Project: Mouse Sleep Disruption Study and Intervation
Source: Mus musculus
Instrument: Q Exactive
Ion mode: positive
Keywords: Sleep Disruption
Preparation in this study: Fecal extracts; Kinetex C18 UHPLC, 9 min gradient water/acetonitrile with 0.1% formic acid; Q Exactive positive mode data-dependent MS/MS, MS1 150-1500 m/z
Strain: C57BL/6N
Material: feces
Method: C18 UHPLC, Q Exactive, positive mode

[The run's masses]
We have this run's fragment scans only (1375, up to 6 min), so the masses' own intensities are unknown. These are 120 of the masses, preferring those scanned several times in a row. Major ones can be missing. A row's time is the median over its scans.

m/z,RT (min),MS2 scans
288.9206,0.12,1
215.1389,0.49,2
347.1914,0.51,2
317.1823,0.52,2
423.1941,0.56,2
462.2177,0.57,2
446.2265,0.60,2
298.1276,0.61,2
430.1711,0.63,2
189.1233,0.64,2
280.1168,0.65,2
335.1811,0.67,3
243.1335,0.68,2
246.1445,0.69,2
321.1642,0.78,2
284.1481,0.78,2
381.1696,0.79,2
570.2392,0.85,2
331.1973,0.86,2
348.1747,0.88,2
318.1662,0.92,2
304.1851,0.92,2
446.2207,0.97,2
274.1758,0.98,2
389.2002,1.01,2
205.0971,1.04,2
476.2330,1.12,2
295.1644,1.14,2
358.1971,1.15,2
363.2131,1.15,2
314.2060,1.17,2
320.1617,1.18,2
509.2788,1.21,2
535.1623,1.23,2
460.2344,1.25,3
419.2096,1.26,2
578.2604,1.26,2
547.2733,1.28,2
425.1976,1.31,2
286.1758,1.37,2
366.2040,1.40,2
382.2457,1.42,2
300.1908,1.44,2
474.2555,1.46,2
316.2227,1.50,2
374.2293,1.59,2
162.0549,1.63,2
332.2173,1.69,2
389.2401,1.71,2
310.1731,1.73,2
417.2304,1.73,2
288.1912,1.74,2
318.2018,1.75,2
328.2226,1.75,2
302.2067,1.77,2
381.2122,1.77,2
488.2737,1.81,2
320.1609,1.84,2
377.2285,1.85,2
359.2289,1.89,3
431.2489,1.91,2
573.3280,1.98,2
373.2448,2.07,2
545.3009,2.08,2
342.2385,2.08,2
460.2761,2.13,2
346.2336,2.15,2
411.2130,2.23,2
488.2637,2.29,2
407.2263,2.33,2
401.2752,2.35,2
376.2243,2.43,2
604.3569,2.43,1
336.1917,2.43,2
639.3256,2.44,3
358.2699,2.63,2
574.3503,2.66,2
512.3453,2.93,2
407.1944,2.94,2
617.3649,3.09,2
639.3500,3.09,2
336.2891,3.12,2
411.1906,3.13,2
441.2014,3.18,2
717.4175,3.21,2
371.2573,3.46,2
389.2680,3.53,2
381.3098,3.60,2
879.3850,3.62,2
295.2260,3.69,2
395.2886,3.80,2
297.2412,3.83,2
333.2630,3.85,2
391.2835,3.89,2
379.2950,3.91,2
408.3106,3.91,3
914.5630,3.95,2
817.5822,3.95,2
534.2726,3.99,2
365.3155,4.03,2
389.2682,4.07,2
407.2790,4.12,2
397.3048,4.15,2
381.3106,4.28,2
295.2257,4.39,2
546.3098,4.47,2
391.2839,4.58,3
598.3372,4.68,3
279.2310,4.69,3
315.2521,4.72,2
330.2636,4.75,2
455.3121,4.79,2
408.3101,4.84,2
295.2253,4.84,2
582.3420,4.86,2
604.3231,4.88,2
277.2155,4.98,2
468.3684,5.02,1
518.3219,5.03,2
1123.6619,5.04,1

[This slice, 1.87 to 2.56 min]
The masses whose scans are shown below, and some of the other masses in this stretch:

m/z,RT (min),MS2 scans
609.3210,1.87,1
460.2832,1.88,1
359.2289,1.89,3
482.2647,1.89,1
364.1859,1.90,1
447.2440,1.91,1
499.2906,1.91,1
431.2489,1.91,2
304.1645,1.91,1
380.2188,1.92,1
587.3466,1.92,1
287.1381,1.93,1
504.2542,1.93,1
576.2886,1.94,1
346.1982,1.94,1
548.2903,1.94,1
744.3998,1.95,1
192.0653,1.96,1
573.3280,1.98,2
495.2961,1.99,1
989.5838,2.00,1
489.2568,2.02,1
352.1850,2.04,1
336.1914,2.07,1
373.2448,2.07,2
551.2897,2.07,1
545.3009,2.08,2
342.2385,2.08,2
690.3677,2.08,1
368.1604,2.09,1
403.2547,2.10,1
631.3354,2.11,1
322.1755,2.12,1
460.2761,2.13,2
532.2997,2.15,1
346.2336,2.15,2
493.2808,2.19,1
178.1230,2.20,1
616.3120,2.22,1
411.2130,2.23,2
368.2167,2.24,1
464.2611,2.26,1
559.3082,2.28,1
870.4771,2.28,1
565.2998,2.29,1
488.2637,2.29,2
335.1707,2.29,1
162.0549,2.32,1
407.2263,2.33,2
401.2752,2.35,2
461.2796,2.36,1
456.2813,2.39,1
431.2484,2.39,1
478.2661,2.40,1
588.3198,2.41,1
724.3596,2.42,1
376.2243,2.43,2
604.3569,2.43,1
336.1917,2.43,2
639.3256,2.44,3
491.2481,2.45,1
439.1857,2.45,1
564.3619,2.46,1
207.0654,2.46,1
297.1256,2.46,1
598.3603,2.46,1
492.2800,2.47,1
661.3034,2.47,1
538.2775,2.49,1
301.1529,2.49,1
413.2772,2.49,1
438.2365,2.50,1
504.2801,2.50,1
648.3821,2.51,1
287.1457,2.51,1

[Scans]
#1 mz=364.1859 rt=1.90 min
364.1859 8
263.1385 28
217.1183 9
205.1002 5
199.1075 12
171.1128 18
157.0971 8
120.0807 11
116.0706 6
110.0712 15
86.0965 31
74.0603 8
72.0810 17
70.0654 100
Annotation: Likely Thr-Pro-Phe, CC(O)C(N)C(=O)N1CCCC1C(=O)NC(Cc1ccccc1)C(=O)O or a close isomer (C18H25N3O5, [M+H]+). Estimated probability 0.72.
Peak assignments: 364.1859: C18H26N3O5+ (precursor); 263.1385: C14H19N2O3+ (loss of C4H7NO2); 217.1183: C9H17N2O4+ (loss of C9H9NO); 205.1002: C16H13+; 199.1075: C9H15N2O3+ (loss of C9H11NO2); 171.1128: C8H15N2O2+ (loss of C10H11NO3); 157.0971: C7H13N2O2+; 116.0706: C5H10NO2+; 110.0712: C5H8N3+; 86.0965: C5H12N+; 74.0603: C3H8NO+; 72.0810: C4H10N+; 70.0654: C4H8N+

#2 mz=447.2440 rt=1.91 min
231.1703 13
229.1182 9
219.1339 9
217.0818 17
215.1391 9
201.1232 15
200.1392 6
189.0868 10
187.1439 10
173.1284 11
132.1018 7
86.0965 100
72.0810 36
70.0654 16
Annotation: Likely formula C19H34N4O8 ([M+H]+, ion C19H35N4O8+). Estimated probability 0.81.
Peak assignments: 231.1703: C11H23N2O3+; 229.1182: C10H17N2O4+; 219.1339: C9H19N2O4+; 217.0818: C8H13N2O5+; 215.1391: C10H19N2O3+; 201.1232: C9H17N2O3+; 200.1392: C9H18N3O2+; 189.0868: C7H13N2O4+; 187.1439: C9H19N2O2+; 173.1284: C8H17N2O2+; 132.1018: C6H14NO2+; 86.0965: C5H12N+; 72.0810: C4H10N+; 70.0654: C4H8N+

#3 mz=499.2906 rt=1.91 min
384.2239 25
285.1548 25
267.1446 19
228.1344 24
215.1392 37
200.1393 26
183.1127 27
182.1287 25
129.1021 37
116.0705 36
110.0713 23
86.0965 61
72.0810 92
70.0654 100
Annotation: Likely formula C22H38N6O7 ([M+H]+, ion C22H39N6O7+). Estimated probability 0.80.
Peak assignments: 384.2239: C17H30N5O5+ (loss of C5H9NO2); 285.1548: C12H21N4O4+; 228.1344: C10H18N3O3+; 215.1392: C10H19N2O3+; 200.1393: C9H18N3O2+; 183.1127: C9H15N2O2+; 182.1287: C9H16N3O+; 129.1021: C6H13N2O+; 116.0705: C5H10NO2+; 110.0713: C5H8N3+; 86.0965: C5H12N+; 72.0810: C4H10N+; 70.0654: C4H8N+
Ranked candidates for C22H38N6O7 [M+H]+: CC(C)C(NC(=O)C(N)CCC(N)=O)C(=O)NCC(=O)NC(C(=O)N1CCCC1C(=O)O)C(C)C (in silico), p=0.11; other, p=0.89

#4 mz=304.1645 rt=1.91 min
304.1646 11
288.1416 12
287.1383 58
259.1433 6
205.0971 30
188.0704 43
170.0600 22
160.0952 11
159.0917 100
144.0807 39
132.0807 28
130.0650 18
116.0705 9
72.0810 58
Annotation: Likely Val-trp, CC(C)C(N)C(=O)NC(Cc1c[nH]c2ccccc12)C(=O)O or a close isomer (C16H21N3O3, [M+H]+). Estimated probability 0.73. Class: Carboxylic acids and derivatives.
Peak assignments: 304.1646: C16H22N3O3+ (precursor); 287.1383: C16H19N2O3+ (loss of NH3); 259.1433: C15H19N2O2+ (loss of CH3NO); 205.0971: C11H13N2O2+ (loss of C5H9NO); 188.0704: C11H10NO2+ (loss of C5H12N2O); 170.0600: C11H8NO+ (loss of C5H14N2O2); 159.0917: C10H11N2+ (loss of C6H11NO3); 144.0807: C10H10N+ (loss of C6H12N2O3); 132.0807: C9H10N+ (loss of C7H12N2O3); 130.0650: C9H8N+ (loss of C7H14N2O3); 116.0705: C5H10NO2+ (loss of C11H12N2O); 72.0810: C4H10N+

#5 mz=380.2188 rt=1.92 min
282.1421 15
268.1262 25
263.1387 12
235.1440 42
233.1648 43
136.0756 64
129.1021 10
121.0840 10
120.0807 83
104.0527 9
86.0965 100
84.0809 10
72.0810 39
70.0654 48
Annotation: Likely formula C19H29N3O5 ([M+H]+, ion C19H30N3O5+). Estimated probability 0.97.
Peak assignments: 263.1387: C14H19N2O3+ (loss of C5H11NO2); 235.1440: C13H19N2O2+ (loss of C6H11NO3); 233.1648: C14H21N2O+ (loss of C5H9NO4); 136.0756: C8H10NO+; 129.1021: C6H13N2O+; 86.0965: C5H12N+; 84.0809: C5H10N+; 72.0810: C4H10N+; 70.0654: C4H8N+
Ranked candidates for C19H29N3O5 [M+H]+: Ile-Phe-Thr, CCC(C)C(N)C(=O)NC(Cc1ccccc1)C(=O)NC(C(=O)O)C(C)O, p=0.11; Leu-Phe-Thr, CC(C)CC(N)C(=O)NC(Cc1ccccc1)C(=O)NC(C(=O)O)C(C)O, p=0.10; other, p=0.79

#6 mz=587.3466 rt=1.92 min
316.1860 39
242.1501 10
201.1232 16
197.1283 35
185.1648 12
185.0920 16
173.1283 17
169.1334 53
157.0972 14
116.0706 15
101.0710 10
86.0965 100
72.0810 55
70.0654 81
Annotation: By mass alone: 157.0972 C7H13N2O2+, 116.0706 C5H10NO2+, 101.0710 C4H9N2O+, 86.0965 C5H12N+, 72.0810 C4H10N+, 70.0654 C4H8N+. Often a marker: 86.0965 (leucine or isoleucine immonium), 70.0654 (proline immonium); isomers are possible. Formula: undetermined. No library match.

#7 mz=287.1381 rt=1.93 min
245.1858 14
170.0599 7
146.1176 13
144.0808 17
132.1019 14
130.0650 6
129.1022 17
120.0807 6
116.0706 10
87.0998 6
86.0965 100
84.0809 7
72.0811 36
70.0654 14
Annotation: Comes out with scan 4, and the two masses fit one molecule, C16H21N3O3, as [M+H]+ there and [M+H-NH3]+ here. So this ion is probably C16H19N2O3+.
Peak assignments: 170.0599: C11H8NO+ (loss of C5H11NO2); 144.0808: C10H10N+ (loss of C6H9NO3); 132.1019: C6H14NO2+ (loss of C10H5NO); 130.0650: C9H8N+ (loss of C7H11NO3); 129.1022: C6H13N2O+ (loss of C10H6O2); 116.0706: C5H10NO2+ (loss of C11H9NO); 86.0965: C5H12N+; 84.0809: C5H10N+; 72.0811: C4H10N+; 70.0654: C4H8N+

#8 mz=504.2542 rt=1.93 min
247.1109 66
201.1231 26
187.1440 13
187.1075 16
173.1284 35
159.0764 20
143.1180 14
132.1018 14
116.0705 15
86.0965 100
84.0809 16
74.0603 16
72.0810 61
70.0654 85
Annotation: By mass alone: 159.0764 C6H11N2O3+, 143.1180 C7H15N2O+, 116.0705 C5H10NO2+, 86.0965 C5H12N+, 84.0809 C5H10N+, 74.0603 C3H8NO+, 72.0810 C4H10N+, 70.0654 C4H8N+. Often a marker: 86.0965 (leucine or isoleucine immonium), 84.0809 (lysine or pipecolate immonium), 70.0654 (proline immonium); isomers are possible. Candidate ion formulas, none certain: C22H38N3O10+, score 0.17. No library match.

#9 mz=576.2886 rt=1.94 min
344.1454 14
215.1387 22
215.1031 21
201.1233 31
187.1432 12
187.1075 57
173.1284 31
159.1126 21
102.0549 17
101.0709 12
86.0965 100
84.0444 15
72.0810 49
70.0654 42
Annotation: Likely formula C24H41N5O11 ([M+H]+, ion C24H42N5O11+). This scan alone may not settle the call. Estimated probability 0.89.
Peak assignments: 344.1454: C14H22N3O7+; 215.1387: C10H19N2O3+; 215.1031: C9H15N2O4+; 201.1233: C9H17N2O3+; 187.1432: C9H19N2O2+; 187.1075: C8H15N2O3+; 173.1284: C8H17N2O2+; 159.1126: C7H15N2O2+; 102.0549: C4H8NO2+; 101.0709: C4H9N2O+; 86.0965: C5H12N+; 84.0444: C4H6NO+; 72.0810: C4H10N+; 70.0654: C4H8N+

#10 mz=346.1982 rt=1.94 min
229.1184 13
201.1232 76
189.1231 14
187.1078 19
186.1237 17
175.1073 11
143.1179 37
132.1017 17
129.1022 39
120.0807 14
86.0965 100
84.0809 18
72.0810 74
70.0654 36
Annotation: Tentatively Asp-Leu-Val, CC(C)CC(NC(=O)C(N)CC(=O)O)C(=O)NC(C(=O)O)C(C)C or a related isomer (C15H27N3O6, [M+H]+). Estimated probability 0.52.
Peak assignments: 229.1184: C10H17N2O4+ (loss of C5H11NO2); 201.1232: C9H17N2O3+ (loss of C6H11NO3); 189.1231: C8H17N2O3+ (loss of C7H11NO3); 187.1078: C8H15N2O3+ (loss of C7H13NO3); 186.1237: C8H16N3O2+ (loss of C7H12O4); 175.1073: C7H15N2O3+ (loss of C8H13NO3); 143.1179: C7H15N2O+; 132.1017: C6H14NO2+; 129.1022: C6H13N2O+; 86.0965: C5H12N+; 84.0809: C5H10N+; 72.0810: C4H10N+; 70.0654: C4H8N+
Ranked candidates for C15H27N3O6 [M+H]+: Asp-Leu-Val, CC(C)CC(NC(=O)C(N)CC(=O)O)C(=O)NC(C(=O)O)C(C)C, p=0.08; Asp-Ile-Val, CCC(C)C(NC(=O)C(N)CC(=O)O)C(=O)NC(C(=O)O)C(C)C, p=0.07; other, p=0.85

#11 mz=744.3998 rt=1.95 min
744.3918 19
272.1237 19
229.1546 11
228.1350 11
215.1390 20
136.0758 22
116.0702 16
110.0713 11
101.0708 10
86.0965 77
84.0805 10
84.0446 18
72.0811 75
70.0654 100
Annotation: By mass alone: 136.0758 C8H10NO+, 116.0702 C5H10NO2+, 101.0708 C4H9N2O+, 86.0965 C5H12N+, 84.0805 C5H10N+, 84.0446 C4H6NO+, 72.0811 C4H10N+, 70.0654 C4H8N+. Often a marker: 136.0758 (tyrosine immonium), 86.0965 (leucine or isoleucine immonium), 84.0446 (glutamate or glutamine fragment); isomers are possible. Formula: undetermined. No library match.

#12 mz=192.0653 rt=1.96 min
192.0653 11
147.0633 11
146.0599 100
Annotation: Tentatively 5-hydroxyindole-3-acetic acid, O=C(O)Cc1c[nH]c2ccc(O)cc12 (C10H9NO3, [M+H]+). Estimated probability 0.52.
Peak assignments: 192.0653: C10H10NO3+ (precursor); 146.0599: C9H8NO+ (loss of CH2O2)
Ranked candidates for C10H9NO3 [M+H]+: 5-hydroxyindole-3-acetic acid, O=C(O)Cc1c[nH]c2ccc(O)cc12, p=0.52; (2-oxo-2,3-dihydro-1H-indol-3-yl)acetic acid, O=C(O)CC1C(O)=Nc2ccccc21, p=0.04; other, p=0.44

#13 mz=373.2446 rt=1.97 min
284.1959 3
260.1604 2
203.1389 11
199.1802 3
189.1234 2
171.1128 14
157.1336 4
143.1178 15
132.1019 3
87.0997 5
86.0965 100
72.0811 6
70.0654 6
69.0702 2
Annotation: Likely formula C17H32N4O5 ([M+H]+, ion C17H33N4O5+). Estimated probability 0.95.
Peak assignments: 203.1389: C9H19N2O3+ (loss of C8H14N2O2); 171.1128: C8H15N2O2+; 143.1178: C7H15N2O+; 86.0965: C5H12N+; 72.0811: C4H10N+; 70.0654: C4H8N+

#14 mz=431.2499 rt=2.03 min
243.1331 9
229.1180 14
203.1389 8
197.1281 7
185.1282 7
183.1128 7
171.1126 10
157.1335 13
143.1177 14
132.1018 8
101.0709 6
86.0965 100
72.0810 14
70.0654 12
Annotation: Likely formula C19H34N4O7 ([M+H]+, ion C19H35N4O7+). Estimated probability 0.94.
Peak assignments: 243.1331: C11H19N2O4+ (loss of C8H16N2O3); 229.1180: C10H17N2O4+; 203.1389: C9H19N2O3+; 197.1281: C10H17N2O2+; 185.1282: C9H17N2O2+; 183.1128: C9H15N2O2+; 171.1126: C8H15N2O2+; 157.1335: C8H17N2O+; 143.1177: C7H15N2O+; 132.1018: C6H14NO2+; 101.0709: C4H9N2O+; 86.0965: C5H12N+; 72.0810: C4H10N+; 70.0654: C4H8N+

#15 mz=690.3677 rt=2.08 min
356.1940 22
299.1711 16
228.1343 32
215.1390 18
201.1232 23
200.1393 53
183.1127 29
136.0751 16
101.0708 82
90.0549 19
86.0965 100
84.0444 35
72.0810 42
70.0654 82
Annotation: By mass alone: 101.0708 C4H9N2O+, 90.0549 C3H8NO2+, 86.0965 C5H12N+, 84.0444 C4H6NO+, 72.0810 C4H10N+, 70.0654 C4H8N+. Often a marker: 86.0965 (leucine or isoleucine immonium), 84.0444 (glutamate or glutamine fragment), 70.0654 (proline immonium); isomers are possible. Formula: undetermined. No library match.

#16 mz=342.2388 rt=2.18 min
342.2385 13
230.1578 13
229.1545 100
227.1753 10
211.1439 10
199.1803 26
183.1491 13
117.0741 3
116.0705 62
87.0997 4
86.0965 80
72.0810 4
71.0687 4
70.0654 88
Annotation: Level 3: C17H31N3O4 | [M+H]+ | diprotin A or isomer | CCC(C)C(N)C(=O)N1CCCC1C(=O)NC(C(=O)O)C(C)CC.
Peak assignments: 342.2385: C17H32N3O4+ (precursor); 229.1545: C11H21N2O3+ (loss of C6H11NO); 211.1439: C11H19N2O2+ (loss of C6H13NO2); 183.1491: C10H19N2O+ (loss of C7H13NO3); 116.0705: C5H10NO2+; 86.0965: C5H12N+; 72.0810: C4H10N+; 70.0654: C4H8N+

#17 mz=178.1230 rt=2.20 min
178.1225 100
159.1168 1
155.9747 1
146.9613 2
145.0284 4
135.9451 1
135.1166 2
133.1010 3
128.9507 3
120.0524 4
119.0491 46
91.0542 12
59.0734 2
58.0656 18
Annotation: The ion is C11H16NO+. Estimated probability 1.00.
Peak assignments: 178.1225: C11H16NO+ (precursor); 135.1166: C10H15+ (loss of HNCO); 133.1010: C10H13+ (loss of CH3NO); 119.0491: C8H7O+ (loss of C3H9N); 91.0542: C7H7+ (loss of C4H9NO); 58.0656: C3H8N+ (loss of C8H8O)
Ranked candidates for C11H16NO [M]+: (3-formylphenyl)methyl-trimethylazanium, C[N+](C)(C)Cc1cccc(C=O)c1, p=0.34; (2-formylphenyl)methyl-trimethylazanium, C[N+](C)(C)Cc1ccccc1C=O, p=0.27; trimethyl(phenacyl)azanium, C[N+](C)(C)CC(=O)c1ccccc1, p=0.16; (4-formylphenyl)methyl-trimethylazanium, C[N+](C)(C)Cc1ccc(C=O)cc1, p=0.04; other, p=0.19

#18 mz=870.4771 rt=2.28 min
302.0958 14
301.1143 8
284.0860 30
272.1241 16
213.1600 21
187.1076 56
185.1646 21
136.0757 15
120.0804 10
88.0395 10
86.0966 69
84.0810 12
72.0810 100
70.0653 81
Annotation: By mass alone: 136.0757 C8H10NO+, 88.0395 C3H6NO2+, 86.0966 C5H12N+, 84.0810 C5H10N+, 72.0810 C4H10N+, 70.0653 C4H8N+. Often a marker: 86.0966 (leucine or isoleucine immonium), 70.0653 (proline immonium); isomers are possible. Formula: undetermined. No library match.

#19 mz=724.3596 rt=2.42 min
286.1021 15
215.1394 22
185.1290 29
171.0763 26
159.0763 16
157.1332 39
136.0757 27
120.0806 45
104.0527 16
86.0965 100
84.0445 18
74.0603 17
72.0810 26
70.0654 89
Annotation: By mass alone: 171.0763 C7H11N2O3+, 159.0763 C6H11N2O3+, 136.0757 C8H10NO+, 86.0965 C5H12N+, 84.0445 C4H6NO+, 74.0603 C3H8NO+, 72.0810 C4H10N+, 70.0654 C4H8N+. Often a marker: 136.0757 (tyrosine immonium), 86.0965 (leucine or isoleucine immonium), 84.0445 (glutamate or glutamine fragment); isomers are possible. Formula: undetermined. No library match.

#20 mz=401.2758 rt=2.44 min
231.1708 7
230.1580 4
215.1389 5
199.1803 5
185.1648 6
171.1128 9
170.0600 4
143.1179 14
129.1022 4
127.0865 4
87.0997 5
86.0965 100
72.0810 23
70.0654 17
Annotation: Likely formula C19H36N4O5 ([M+H]+, ion C19H37N4O5+). Estimated probability 0.98.
Peak assignments: 231.1708: C11H23N2O3+ (loss of C8H14N2O2); 215.1389: C10H19N2O3+ (loss of C9H18N2O2); 199.1803: C11H23N2O+; 185.1648: C10H21N2O+; 171.1128: C8H15N2O2+; 170.0600: C11H8NO+; 143.1179: C7H15N2O+; 86.0965: C5H12N+; 72.0810: C4H10N+; 70.0654: C4H8N+

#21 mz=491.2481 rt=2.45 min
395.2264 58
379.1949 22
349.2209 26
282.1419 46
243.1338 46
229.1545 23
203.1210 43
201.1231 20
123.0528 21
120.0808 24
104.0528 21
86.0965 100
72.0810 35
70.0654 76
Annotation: Likely formula C24H34N4O7 ([M+H]+, ion C24H35N4O7+). This scan alone may not settle the call. Estimated probability 0.76.
Peak assignments: 395.2264: C19H31N4O5+ (loss of C5H4O2); 243.1338: C11H19N2O4+; 229.1545: C11H21N2O3+; 201.1231: C9H17N2O3+; 86.0965: C5H12N+; 72.0810: C4H10N+; 70.0654: C4H8N+

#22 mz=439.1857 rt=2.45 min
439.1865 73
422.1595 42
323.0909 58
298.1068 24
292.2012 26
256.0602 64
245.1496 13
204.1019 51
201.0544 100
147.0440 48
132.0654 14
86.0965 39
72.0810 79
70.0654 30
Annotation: Likely formula C24H26N2O6 ([M+H]+, ion C24H27N2O6+). Estimated probability 0.84.
Peak assignments: 439.1865: C24H27N2O6+ (precursor); 422.1595: C24H24NO6+ (loss of NH3); 323.0909: C19H15O5+ (loss of C5H12N2O); 298.1068: C17H16NO4+ (loss of C7H11NO2); 256.0602: C14H10NO4+ (loss of C10H17NO2); 204.1019: C12H14NO2+; 201.0544: C12H9O3+; 147.0440: C9H7O2+; 132.0654: C5H10NO3+; 86.0965: C5H12N+; 72.0810: C4H10N+; 70.0654: C4H8N+

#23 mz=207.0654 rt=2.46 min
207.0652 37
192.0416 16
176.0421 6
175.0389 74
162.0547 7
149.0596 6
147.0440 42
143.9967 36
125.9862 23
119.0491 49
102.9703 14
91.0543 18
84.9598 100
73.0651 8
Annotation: Tentatively Sinapic acid, COc1cc(C=CC(=O)O)cc(OC)c1O (C11H12O5, [M+H-H2O]+). Estimated probability 0.66. Class: Cinnamic acids and derivatives.
Peak assignments: 207.0652: C11H11O4+ (precursor); 192.0416: C10H8O4+•; 175.0389: C10H7O3+ (loss of CH4O); 149.0596: C9H9O2+ (loss of C2H2O2); 147.0440: C9H7O2+ (loss of C2H4O2); 119.0491: C8H7O+ (loss of C3H4O3); 91.0543: C7H7+ (loss of C4H4O4)
Ranked candidates for C11H12O5 [M+H-H2O]+: Sinapic acid, COc1cc(C=CC(=O)O)cc(OC)c1O, p=0.66; other, p=0.34

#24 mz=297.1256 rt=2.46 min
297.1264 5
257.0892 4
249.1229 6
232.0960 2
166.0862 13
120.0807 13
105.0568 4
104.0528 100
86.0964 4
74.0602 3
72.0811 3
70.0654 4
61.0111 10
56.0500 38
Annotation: Neutral formula C14H20N2O3S ([M+H]+); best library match H-Met-Phe-OH, SMILES c1ccc(CC(NC(=O)C(N)CCSC)C(=O)O)cc1.
Peak assignments: 297.1264: C14H21N2O3S+ (precursor); 249.1229: C13H17N2O3+ (loss of CH4S); 232.0960: C13H14NO3+; 166.0862: C9H12NO2+ (*NC(Cc1ccccc1)C(=O)O); 104.0528: C4H10NS+ (*C(N)CCSC); 86.0964: C5H12N+; 74.0602: C3H8NO+; 72.0811: C4H10N+; 70.0654: C4H8N+; 61.0111: C2H5S+; 56.0500: C3H6N+

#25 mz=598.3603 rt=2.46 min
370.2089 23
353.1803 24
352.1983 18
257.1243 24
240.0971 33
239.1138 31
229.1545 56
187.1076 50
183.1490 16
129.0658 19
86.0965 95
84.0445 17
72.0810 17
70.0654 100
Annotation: By mass alone: 129.0658 C5H9N2O2+, 86.0965 C5H12N+, 84.0445 C4H6NO+, 72.0810 C4H10N+, 70.0654 C4H8N+. Often a marker: 86.0965 (leucine or isoleucine immonium), 84.0445 (glutamate or glutamine fragment), 70.0654 (proline immonium); isomers are possible. Formula: undetermined. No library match.

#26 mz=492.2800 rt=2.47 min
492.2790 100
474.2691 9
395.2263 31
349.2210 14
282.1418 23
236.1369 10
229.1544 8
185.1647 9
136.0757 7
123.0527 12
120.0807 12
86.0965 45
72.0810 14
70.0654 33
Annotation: Likely formula C22H39N5O6 ([M+Na]+, ion C22H39N5NaO6+). Another ion of the same compound would help confirm this. Estimated probability 0.88.
Peak assignments: 492.2790: C22H39N5NaO6+ (precursor); 474.2691: C22H37N5NaO5+ (loss of H2O); 395.2263: C17H32N4NaO5+ (loss of C5H7NO); 349.2210: C16H30N4NaO3+ (loss of C6H9NO3); 236.1369: C10H19N3NaO2+; 229.1544: C11H21N2O3+; 185.1647: C10H21N2O+; 136.0757: C8H10NO+; 123.0527: C4H8N2NaO+; 86.0965: C5H12N+; 72.0810: C4H10N+; 70.0654: C4H8N+

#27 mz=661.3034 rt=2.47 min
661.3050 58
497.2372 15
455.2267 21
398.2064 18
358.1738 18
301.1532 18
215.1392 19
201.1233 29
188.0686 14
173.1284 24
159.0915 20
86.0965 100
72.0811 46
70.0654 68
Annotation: Likely formula C30H46N4O11 ([M+Na]+, ion C30H46N4NaO11+). This scan alone may not settle the call. Estimated probability 0.85.
Peak assignments: 661.3050: C30H46N4NaO11+ (precursor); 358.1738: C17H25N3NaO4+; 215.1392: C10H19N2O3+; 201.1233: C9H17N2O3+; 188.0686: C9H11NNaO2+; 173.1284: C8H17N2O2+; 159.0915: C10H11N2+; 86.0965: C5H12N+; 72.0811: C4H10N+; 70.0654: C4H8N+
Ranked candidates for C30H46N4O11 [M+Na]+: CC(C)CC(NC(=O)C(NCC(=O)C(O)C(O)C(O)CO)C(C)O)C(=O)NC(Cc1ccccc1)C(=O)N1CCCC1C(=O)O (in silico), p=0.08; CC(C)CC(NC(=O)C1CCCN1C(=O)C(NCC(=O)C(O)C(O)C(O)CO)C(C)O)C(=O)NC(Cc1ccccc1)C(=O)O (in silico), p=0.06; other, p=0.86

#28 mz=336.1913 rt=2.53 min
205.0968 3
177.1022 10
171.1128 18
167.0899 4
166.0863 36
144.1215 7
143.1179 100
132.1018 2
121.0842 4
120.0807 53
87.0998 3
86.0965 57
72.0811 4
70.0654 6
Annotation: Tentatively Gly-Leu-Phe, CC(C)CC(NC(=O)CN)C(=O)NC(Cc1ccccc1)C(=O)O or a related isomer (C17H25N3O4, [M+H]+). Estimated probability 0.52.
Peak assignments: 177.1022: C10H13N2O+ (loss of C7H13NO3); 171.1128: C8H15N2O2+ (loss of C9H11NO2); 166.0863: C9H12NO2+ (loss of C8H14N2O2); 143.1179: C7H15N2O+ (loss of C10H11NO3); 86.0965: C5H12N+; 70.0654: C4H8N+
Ranked candidates for C17H25N3O4 [M+H]+: Gly-Leu-Phe, CC(C)CC(NC(=O)CN)C(=O)NC(Cc1ccccc1)C(=O)O, p=0.29; Gly-Phe-Leu, CC(C)CC(NC(=O)C(Cc1ccccc1)NC(=O)CN)C(=O)O, p=0.05; Gly-Phe-Ile, CCC(C)C(NC(=O)C(Cc1ccccc1)NC(=O)CN)C(=O)O, p=0.05; Gly-Ile-Phe, CCC(C)C(NC(=O)CN)C(=O)NC(Cc1ccccc1)C(=O)O, p=0.05; other, p=0.56

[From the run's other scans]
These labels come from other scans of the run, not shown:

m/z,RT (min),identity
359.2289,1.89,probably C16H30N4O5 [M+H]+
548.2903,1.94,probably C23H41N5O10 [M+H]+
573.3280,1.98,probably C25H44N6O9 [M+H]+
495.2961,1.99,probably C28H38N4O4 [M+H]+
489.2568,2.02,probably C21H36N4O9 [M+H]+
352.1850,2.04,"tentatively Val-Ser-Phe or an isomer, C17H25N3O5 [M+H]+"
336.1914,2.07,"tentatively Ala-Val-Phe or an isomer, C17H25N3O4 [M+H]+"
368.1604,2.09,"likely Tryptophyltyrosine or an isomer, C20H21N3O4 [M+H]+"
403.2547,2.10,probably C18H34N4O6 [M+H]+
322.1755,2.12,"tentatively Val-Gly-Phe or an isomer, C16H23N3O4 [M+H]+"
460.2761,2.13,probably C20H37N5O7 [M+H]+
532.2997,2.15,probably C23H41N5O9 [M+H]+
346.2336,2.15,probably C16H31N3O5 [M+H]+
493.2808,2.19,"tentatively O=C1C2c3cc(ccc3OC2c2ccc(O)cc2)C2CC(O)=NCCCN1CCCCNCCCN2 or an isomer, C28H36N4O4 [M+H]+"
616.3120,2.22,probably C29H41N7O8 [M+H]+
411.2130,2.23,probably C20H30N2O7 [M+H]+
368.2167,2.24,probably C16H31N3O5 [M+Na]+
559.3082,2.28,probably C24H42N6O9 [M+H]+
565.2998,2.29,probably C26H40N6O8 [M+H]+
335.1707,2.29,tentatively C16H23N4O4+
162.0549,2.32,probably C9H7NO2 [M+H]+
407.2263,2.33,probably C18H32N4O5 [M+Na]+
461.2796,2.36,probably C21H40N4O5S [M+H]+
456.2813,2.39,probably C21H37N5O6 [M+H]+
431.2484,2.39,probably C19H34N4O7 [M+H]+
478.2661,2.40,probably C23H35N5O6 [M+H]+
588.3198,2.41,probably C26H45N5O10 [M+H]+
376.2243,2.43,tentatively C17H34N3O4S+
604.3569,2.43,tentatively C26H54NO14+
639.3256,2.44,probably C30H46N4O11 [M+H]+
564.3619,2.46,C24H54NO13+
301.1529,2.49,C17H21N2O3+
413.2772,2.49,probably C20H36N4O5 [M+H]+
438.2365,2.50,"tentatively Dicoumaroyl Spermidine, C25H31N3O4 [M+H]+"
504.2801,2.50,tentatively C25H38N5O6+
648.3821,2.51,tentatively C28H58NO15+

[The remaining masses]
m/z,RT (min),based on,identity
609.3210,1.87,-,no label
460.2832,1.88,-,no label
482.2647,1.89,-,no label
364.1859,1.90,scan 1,"likely Thr-Pro-Phe or an isomer, C18H25N3O5 [M+H]+"
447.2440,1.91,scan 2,probably C19H34N4O8 [M+H]+
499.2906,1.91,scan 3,probably C22H38N6O7 [M+H]+
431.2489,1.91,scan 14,probably C19H34N4O7 [M+H]+
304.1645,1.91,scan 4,"likely Val-trp or an isomer, C16H21N3O3 [M+H]+"
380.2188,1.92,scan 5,probably C19H29N3O5 [M+H]+
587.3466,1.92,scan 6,no label
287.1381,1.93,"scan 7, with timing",probably [M+H-NH3]+ of the molecule that gives 304.1645 (likely Val-trp or an isomer)
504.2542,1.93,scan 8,no label
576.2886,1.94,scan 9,probably C24H41N5O11 [M+H]+
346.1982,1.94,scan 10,"tentatively Asp-Leu-Val or an isomer, C15H27N3O6 [M+H]+"
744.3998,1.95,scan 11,no label
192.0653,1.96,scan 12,"tentatively 5-hydroxyindole-3-acetic acid, C10H9NO3 [M+H]+"
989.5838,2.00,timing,probably [2M+H]+ of the molecule that gives 495.2961 (C28H38N4O4)
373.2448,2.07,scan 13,probably C17H32N4O5 [M+H]+
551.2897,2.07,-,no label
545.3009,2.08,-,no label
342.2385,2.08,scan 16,"tentatively diprotin A or an isomer, C17H31N3O4 [M+H]+"
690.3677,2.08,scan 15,no label
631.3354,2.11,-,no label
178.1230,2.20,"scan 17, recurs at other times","C11H16NO+ (perhaps background, or a peak's tail)"
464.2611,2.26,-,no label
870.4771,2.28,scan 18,no label
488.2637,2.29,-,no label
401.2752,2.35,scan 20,probably C19H36N4O5 [M+H]+
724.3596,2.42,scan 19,no label
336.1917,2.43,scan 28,"tentatively Gly-Leu-Phe or an isomer, C17H25N3O4 [M+H]+"
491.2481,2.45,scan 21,probably C24H34N4O7 [M+H]+
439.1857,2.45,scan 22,probably C24H26N2O6 [M+H]+
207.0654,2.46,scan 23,"tentatively Sinapic acid, C11H12O5 [M+H-H2O]+"
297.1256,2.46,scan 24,"putatively H-Met-Phe-OH, C14H20N2O3S [M+H]+"
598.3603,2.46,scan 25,no label
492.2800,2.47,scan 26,probably C22H39N5O6 [M+Na]+
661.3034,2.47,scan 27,probably C30H46N4O11 [M+Na]+
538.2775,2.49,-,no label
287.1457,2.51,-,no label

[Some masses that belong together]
- At 1.91 min, 2 masses probably come from one molecule, likely Val-trp or an isomer (C16H21N3O3): 304.1645 [M+H]+ and 287.1381 [M+H-NH3]+.
- At 1.99 min, 2 masses probably come from one molecule, C28H38N4O4: 495.2961 [M+H]+ and 989.5838 [2M+H]+.